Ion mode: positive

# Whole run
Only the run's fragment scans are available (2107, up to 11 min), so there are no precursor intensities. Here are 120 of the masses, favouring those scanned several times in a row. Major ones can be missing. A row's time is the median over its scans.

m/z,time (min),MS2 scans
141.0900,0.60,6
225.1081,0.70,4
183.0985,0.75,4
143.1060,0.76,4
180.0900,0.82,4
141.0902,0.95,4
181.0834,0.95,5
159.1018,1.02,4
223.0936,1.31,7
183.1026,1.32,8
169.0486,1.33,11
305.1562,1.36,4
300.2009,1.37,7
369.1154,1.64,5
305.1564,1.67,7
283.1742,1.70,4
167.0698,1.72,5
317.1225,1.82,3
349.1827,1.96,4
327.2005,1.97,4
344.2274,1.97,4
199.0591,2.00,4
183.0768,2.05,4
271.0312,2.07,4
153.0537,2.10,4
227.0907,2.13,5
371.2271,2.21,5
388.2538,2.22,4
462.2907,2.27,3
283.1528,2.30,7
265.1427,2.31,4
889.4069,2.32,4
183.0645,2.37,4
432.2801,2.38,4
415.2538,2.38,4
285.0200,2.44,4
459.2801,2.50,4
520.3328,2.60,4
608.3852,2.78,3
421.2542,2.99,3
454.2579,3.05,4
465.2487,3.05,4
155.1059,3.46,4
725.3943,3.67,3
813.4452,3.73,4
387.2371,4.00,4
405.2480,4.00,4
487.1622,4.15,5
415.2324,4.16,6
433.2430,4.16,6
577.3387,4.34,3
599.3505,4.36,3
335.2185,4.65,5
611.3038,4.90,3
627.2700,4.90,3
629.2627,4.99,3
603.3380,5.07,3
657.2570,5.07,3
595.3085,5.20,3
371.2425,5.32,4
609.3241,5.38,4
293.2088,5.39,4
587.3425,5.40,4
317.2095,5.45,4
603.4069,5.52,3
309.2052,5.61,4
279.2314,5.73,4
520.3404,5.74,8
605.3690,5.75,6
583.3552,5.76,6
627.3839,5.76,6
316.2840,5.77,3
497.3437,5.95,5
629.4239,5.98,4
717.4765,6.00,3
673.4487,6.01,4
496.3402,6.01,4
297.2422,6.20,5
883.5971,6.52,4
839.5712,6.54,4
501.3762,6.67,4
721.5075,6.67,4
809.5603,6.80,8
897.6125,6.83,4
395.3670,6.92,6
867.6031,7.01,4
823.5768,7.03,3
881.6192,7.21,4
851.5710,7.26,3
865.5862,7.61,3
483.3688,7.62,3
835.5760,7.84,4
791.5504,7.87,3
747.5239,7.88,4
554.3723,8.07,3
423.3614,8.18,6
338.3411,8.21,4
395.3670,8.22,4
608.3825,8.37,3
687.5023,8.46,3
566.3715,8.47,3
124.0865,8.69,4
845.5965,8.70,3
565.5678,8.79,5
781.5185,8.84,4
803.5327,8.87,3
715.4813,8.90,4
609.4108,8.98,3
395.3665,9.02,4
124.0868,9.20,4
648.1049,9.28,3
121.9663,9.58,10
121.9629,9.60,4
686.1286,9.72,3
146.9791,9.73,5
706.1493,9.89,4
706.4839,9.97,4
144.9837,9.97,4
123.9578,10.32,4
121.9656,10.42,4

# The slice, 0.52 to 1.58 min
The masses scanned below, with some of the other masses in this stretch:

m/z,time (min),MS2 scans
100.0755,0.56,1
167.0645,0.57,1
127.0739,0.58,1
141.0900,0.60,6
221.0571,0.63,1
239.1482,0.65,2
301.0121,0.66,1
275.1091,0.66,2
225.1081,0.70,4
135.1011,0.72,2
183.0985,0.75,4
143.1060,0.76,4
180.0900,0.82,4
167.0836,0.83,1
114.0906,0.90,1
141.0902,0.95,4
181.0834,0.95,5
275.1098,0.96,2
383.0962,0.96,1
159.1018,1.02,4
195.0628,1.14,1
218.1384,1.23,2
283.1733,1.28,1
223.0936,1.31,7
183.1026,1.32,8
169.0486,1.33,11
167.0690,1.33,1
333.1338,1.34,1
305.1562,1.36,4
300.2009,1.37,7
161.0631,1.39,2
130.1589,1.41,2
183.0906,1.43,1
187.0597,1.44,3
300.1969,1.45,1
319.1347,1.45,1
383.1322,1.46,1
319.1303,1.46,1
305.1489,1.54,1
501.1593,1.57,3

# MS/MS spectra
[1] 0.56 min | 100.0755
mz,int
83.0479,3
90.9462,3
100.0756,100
Composition C5H10NO+; not identified further. A better scan would help confirm this. Estimated probability 0.97.
Peaks: m/z 83.0479 C5H7O+ | m/z 100.0756 precursor

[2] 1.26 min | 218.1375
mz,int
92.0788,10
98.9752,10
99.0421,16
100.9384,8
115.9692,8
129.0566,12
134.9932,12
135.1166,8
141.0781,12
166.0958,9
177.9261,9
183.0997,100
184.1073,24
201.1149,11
Tentative composition C10H20NO4+. A better scan would help confirm this.

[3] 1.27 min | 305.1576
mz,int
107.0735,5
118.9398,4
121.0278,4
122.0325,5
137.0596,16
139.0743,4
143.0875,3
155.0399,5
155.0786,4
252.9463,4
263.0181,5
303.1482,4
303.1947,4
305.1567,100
Fragments with one fitting formula: 137.0596 C8H9O2+. No confident formula. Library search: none.

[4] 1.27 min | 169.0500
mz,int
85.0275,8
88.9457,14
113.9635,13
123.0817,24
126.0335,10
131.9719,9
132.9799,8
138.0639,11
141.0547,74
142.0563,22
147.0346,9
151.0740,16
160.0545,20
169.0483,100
Composition C8H9O4+; not identified further. A better scan would help confirm this.

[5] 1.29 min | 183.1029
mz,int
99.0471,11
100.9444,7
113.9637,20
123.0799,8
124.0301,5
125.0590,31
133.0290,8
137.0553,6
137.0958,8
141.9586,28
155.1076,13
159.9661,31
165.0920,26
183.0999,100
Mass differences fit H2O to 165.0920, CO to 155.1076, CH2O2 to 137.0958, C3H9N to 124.0301. Fragments with one fitting formula: 137.0958 C9H13O+, 123.0799 C8H11O+. No confident formula. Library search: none.

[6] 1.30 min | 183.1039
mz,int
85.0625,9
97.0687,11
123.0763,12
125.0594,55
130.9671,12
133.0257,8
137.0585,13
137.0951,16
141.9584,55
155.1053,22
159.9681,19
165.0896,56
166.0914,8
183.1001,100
No confident formula. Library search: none.

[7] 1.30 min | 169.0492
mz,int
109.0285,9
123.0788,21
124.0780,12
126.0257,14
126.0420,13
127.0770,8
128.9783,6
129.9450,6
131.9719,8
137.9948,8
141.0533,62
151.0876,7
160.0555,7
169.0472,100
Mass differences fit CO to 141.0533, HNCO to 126.0420, C2H4O2 to 109.0285. Fragments with one fitting formula: 109.0285 C6H5O2+. No confident formula. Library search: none.

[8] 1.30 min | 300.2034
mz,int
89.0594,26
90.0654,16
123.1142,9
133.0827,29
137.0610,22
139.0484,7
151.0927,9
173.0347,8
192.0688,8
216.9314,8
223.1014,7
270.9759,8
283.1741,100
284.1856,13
Fragments with one fitting formula: 89.0594 C4H9O2+. Commonly read as 89.0594 (polyethylene glycol unit), though other structures fit. No confident formula. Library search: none.

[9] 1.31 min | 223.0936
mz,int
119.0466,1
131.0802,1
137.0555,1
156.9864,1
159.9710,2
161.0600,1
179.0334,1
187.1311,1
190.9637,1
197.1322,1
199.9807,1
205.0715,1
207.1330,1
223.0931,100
Tentative composition C10H16NaO4+. A better scan would help confirm this.

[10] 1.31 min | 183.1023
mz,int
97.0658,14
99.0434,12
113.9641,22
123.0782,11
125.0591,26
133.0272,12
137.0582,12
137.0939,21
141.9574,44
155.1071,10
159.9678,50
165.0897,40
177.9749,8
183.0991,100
Mass differences fit CO to 155.1071. Fragments with one fitting formula: 125.0591 C7H9O2+, 99.0434 C5H7O2+. No confident formula. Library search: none.

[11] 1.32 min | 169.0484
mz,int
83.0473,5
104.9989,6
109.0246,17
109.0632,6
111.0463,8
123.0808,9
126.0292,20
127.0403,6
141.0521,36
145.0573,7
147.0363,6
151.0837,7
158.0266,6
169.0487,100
Mass differences fit CO to 141.0521, C3H2O3 to 83.0473. No confident formula. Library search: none.

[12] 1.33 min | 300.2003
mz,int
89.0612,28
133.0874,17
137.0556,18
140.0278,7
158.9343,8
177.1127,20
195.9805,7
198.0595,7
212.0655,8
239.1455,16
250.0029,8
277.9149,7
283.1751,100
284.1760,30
[M+NH4]+ of C12H26O7; probably Hexaethylene glycol, OCCOCCOCCOCCOCCOCCO or a near isomer. A better scan would help confirm this. Estimated probability 0.78.
Peaks: m/z 283.1751 C12H27O7+
Possible structures for C12H26O7 [M+NH4]+ (probability): Hexaethylene glycol, OCCOCCOCCOCCOCCOCCO 0.40 | other 0.60

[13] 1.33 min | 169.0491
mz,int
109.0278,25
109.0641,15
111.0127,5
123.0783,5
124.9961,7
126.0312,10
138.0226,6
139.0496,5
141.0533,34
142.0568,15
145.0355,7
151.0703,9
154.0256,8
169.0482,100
Mass differences fit CO to 141.0533, C2H4O2 to 109.0278. Fragments with one fitting formula: 139.0496 C6H7N2O2+, 109.0278 C6H5O2+. No confident formula. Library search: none.

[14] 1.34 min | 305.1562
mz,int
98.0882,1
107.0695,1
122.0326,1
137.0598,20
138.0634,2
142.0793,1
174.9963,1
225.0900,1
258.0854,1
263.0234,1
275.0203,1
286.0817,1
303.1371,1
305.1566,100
Comes out with scan 12, and together they fit one molecule, C12H26O7, as [M+NH4]+ there and [M+Na]+ here. [M+Na]+ of C12H26O7; probably Hexaethylene glycol, OCCOCCOCCOCCOCCOCCO or a near isomer. This ion alone may not settle the call. Estimated probability 0.77.
Peaks: m/z 137.0598 C8H9O2+ | m/z 305.1566 precursor

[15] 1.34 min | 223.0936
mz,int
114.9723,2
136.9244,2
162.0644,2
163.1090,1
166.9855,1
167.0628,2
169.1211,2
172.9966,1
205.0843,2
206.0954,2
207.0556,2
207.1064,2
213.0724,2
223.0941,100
Tentative composition C10H16NaO4+. A better scan would help confirm this.

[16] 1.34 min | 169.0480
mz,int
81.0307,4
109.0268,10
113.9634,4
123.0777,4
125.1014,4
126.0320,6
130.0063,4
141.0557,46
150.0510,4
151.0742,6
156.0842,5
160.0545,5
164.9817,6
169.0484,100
Mass differences fit C2H4O2 to 109.0268. No confident formula. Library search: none.

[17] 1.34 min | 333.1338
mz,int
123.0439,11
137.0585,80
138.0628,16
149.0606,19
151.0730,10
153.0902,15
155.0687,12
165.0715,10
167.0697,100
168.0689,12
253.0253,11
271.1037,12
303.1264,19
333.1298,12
Tentative composition C18H21O6+. Estimated probability 0.87.
Peaks: m/z 123.0439 C7H7O2+ | m/z 137.0585 C8H9O2+ | m/z 153.0902 C9H13O2+ | m/z 155.0687 C8H11O3+ | m/z 167.0697 C9H11O3+ | m/z 333.1298 precursor

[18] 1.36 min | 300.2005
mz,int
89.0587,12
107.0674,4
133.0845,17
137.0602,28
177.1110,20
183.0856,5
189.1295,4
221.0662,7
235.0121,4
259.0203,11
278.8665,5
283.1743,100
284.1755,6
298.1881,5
[M+NH4]+ of C12H26O7; best candidate, uncertain: Hexaethylene glycol, OCCOCCOCCOCCOCCOCCO. A better scan would help confirm this. Estimated probability 0.51.
Peaks: m/z 89.0587 C4H9O2+ | m/z 133.0845 C6H13O3+ | m/z 183.0856 C6H15O6+ | m/z 283.1743 C12H27O7+
Possible structures for C12H26O7 [M+NH4]+ (probability): Hexaethylene glycol, OCCOCCOCCOCCOCCOCCO 0.51 | other 0.49

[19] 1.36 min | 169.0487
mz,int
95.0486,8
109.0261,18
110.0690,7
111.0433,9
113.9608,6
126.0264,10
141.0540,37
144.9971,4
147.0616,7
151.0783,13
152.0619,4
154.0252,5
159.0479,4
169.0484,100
Composition C8H9O4+; not identified further. A better scan would help confirm this.

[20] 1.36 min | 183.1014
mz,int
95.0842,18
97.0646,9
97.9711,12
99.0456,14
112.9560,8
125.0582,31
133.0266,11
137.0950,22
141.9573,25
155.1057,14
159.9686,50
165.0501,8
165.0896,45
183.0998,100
Composition C10H15O3+; not identified further. A better scan would help confirm this.

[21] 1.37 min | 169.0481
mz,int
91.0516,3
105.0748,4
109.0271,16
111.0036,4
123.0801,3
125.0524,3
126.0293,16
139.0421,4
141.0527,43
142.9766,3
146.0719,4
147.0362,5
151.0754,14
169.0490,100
Mass differences fit CO to 141.0527, C2H4O2 to 109.0271. No confident formula. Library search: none.

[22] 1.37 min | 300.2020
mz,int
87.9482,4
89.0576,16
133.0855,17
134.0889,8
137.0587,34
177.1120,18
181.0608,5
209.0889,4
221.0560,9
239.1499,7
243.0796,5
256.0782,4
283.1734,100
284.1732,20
[M+NH4]+ of C12H26O7; best candidate, uncertain: Hexaethylene glycol, OCCOCCOCCOCCOCCOCCO. A better scan would help confirm this. Estimated probability 0.52.
Peaks: m/z 133.0855 C6H13O3+ | m/z 137.0587 C8H9O2+ | m/z 283.1734 C12H27O7+
Possible structures for C12H26O7 [M+NH4]+ (probability): Hexaethylene glycol, OCCOCCOCCOCCOCCOCCO 0.52 | other 0.48

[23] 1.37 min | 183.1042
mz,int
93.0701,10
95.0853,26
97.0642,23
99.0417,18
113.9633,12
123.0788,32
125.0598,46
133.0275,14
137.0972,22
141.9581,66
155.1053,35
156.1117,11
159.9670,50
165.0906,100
Tentative composition C10H15O3+. Estimated probability 0.84.
Peaks: m/z 93.0701 C7H9+ | m/z 95.0853 C7H11+ | m/z 97.0642 C6H9O+ | m/z 125.0598 C7H9O2+ | m/z 155.1053 C9H15O2+ | m/z 165.0906 C10H13O2+

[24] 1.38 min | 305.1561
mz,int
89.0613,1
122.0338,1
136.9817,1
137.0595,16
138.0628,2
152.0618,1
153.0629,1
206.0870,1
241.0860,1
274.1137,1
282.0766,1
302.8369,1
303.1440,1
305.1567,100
Elutes with scan 12, and the two masses fit one molecule, C12H26O7, as [M+NH4]+ there and [M+Na]+ here. [M+Na]+ of C12H26O7; probably Hexaethylene glycol, OCCOCCOCCOCCOCCOCCO or a near isomer. This ion alone may not settle the call. Estimated probability 0.73.
Peaks: m/z 137.0595 C8H9O2+ | m/z 305.1567 precursor

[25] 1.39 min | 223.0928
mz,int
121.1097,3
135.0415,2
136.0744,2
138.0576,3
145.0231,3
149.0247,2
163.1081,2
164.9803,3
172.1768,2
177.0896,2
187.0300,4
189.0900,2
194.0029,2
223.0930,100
Tentative composition C10H16NaO4+. A better scan would help confirm this.

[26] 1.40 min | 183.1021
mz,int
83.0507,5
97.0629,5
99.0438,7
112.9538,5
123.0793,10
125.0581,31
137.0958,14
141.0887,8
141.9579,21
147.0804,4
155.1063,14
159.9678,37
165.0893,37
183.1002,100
Composition C10H15O3+; not identified further. A better scan would help confirm this.

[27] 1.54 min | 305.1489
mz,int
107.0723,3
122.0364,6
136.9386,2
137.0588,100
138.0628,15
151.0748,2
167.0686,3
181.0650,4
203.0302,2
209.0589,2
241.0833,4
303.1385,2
Formula candidates: C16H21N2O4+ 0.70. The first would be C16H20N2O4 as [M+H]+. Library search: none.

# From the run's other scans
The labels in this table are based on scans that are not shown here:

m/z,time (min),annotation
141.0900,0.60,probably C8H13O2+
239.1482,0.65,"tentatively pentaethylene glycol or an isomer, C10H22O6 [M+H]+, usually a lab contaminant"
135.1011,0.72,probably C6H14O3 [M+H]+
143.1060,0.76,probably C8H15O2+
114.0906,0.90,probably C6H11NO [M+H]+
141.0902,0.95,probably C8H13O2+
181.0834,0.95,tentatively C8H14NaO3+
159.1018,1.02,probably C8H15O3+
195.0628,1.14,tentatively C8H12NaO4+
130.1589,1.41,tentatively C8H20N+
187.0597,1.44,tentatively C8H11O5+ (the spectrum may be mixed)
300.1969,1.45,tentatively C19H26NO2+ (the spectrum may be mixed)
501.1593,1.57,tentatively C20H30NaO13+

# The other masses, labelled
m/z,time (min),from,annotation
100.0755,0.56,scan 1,probably C5H10NO+
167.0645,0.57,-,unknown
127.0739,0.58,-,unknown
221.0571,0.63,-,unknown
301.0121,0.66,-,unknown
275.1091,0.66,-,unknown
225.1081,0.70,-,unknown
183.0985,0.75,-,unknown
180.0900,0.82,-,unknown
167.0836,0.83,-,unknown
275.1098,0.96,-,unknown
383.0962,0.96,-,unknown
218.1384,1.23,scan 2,tentatively C10H20NO4+
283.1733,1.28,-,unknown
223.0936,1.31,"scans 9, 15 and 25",tentatively C10H16NaO4+
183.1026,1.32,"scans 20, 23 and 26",probably C10H15O3+
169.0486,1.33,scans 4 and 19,probably C8H9O4+
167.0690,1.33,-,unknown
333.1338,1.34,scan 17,tentatively C18H21O6+
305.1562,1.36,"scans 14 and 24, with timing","probably [M+Na]+ of the molecule that gives 300.2009 (likely Hexaethylene glycol or an isomer), usually a lab contaminant"
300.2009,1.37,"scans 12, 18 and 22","likely Hexaethylene glycol or an isomer, C12H26O7 [M+NH4]+, usually a lab contaminant"
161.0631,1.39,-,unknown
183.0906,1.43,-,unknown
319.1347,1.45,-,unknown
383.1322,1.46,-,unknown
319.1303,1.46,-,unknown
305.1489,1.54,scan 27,unknown

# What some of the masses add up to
- At 1.37 min, 2 masses probably come from one molecule, likely Hexaethylene glycol or an isomer (C12H26O7), usually a lab contaminant: 300.2009 [M+NH4]+ and 305.1562 [M+Na]+.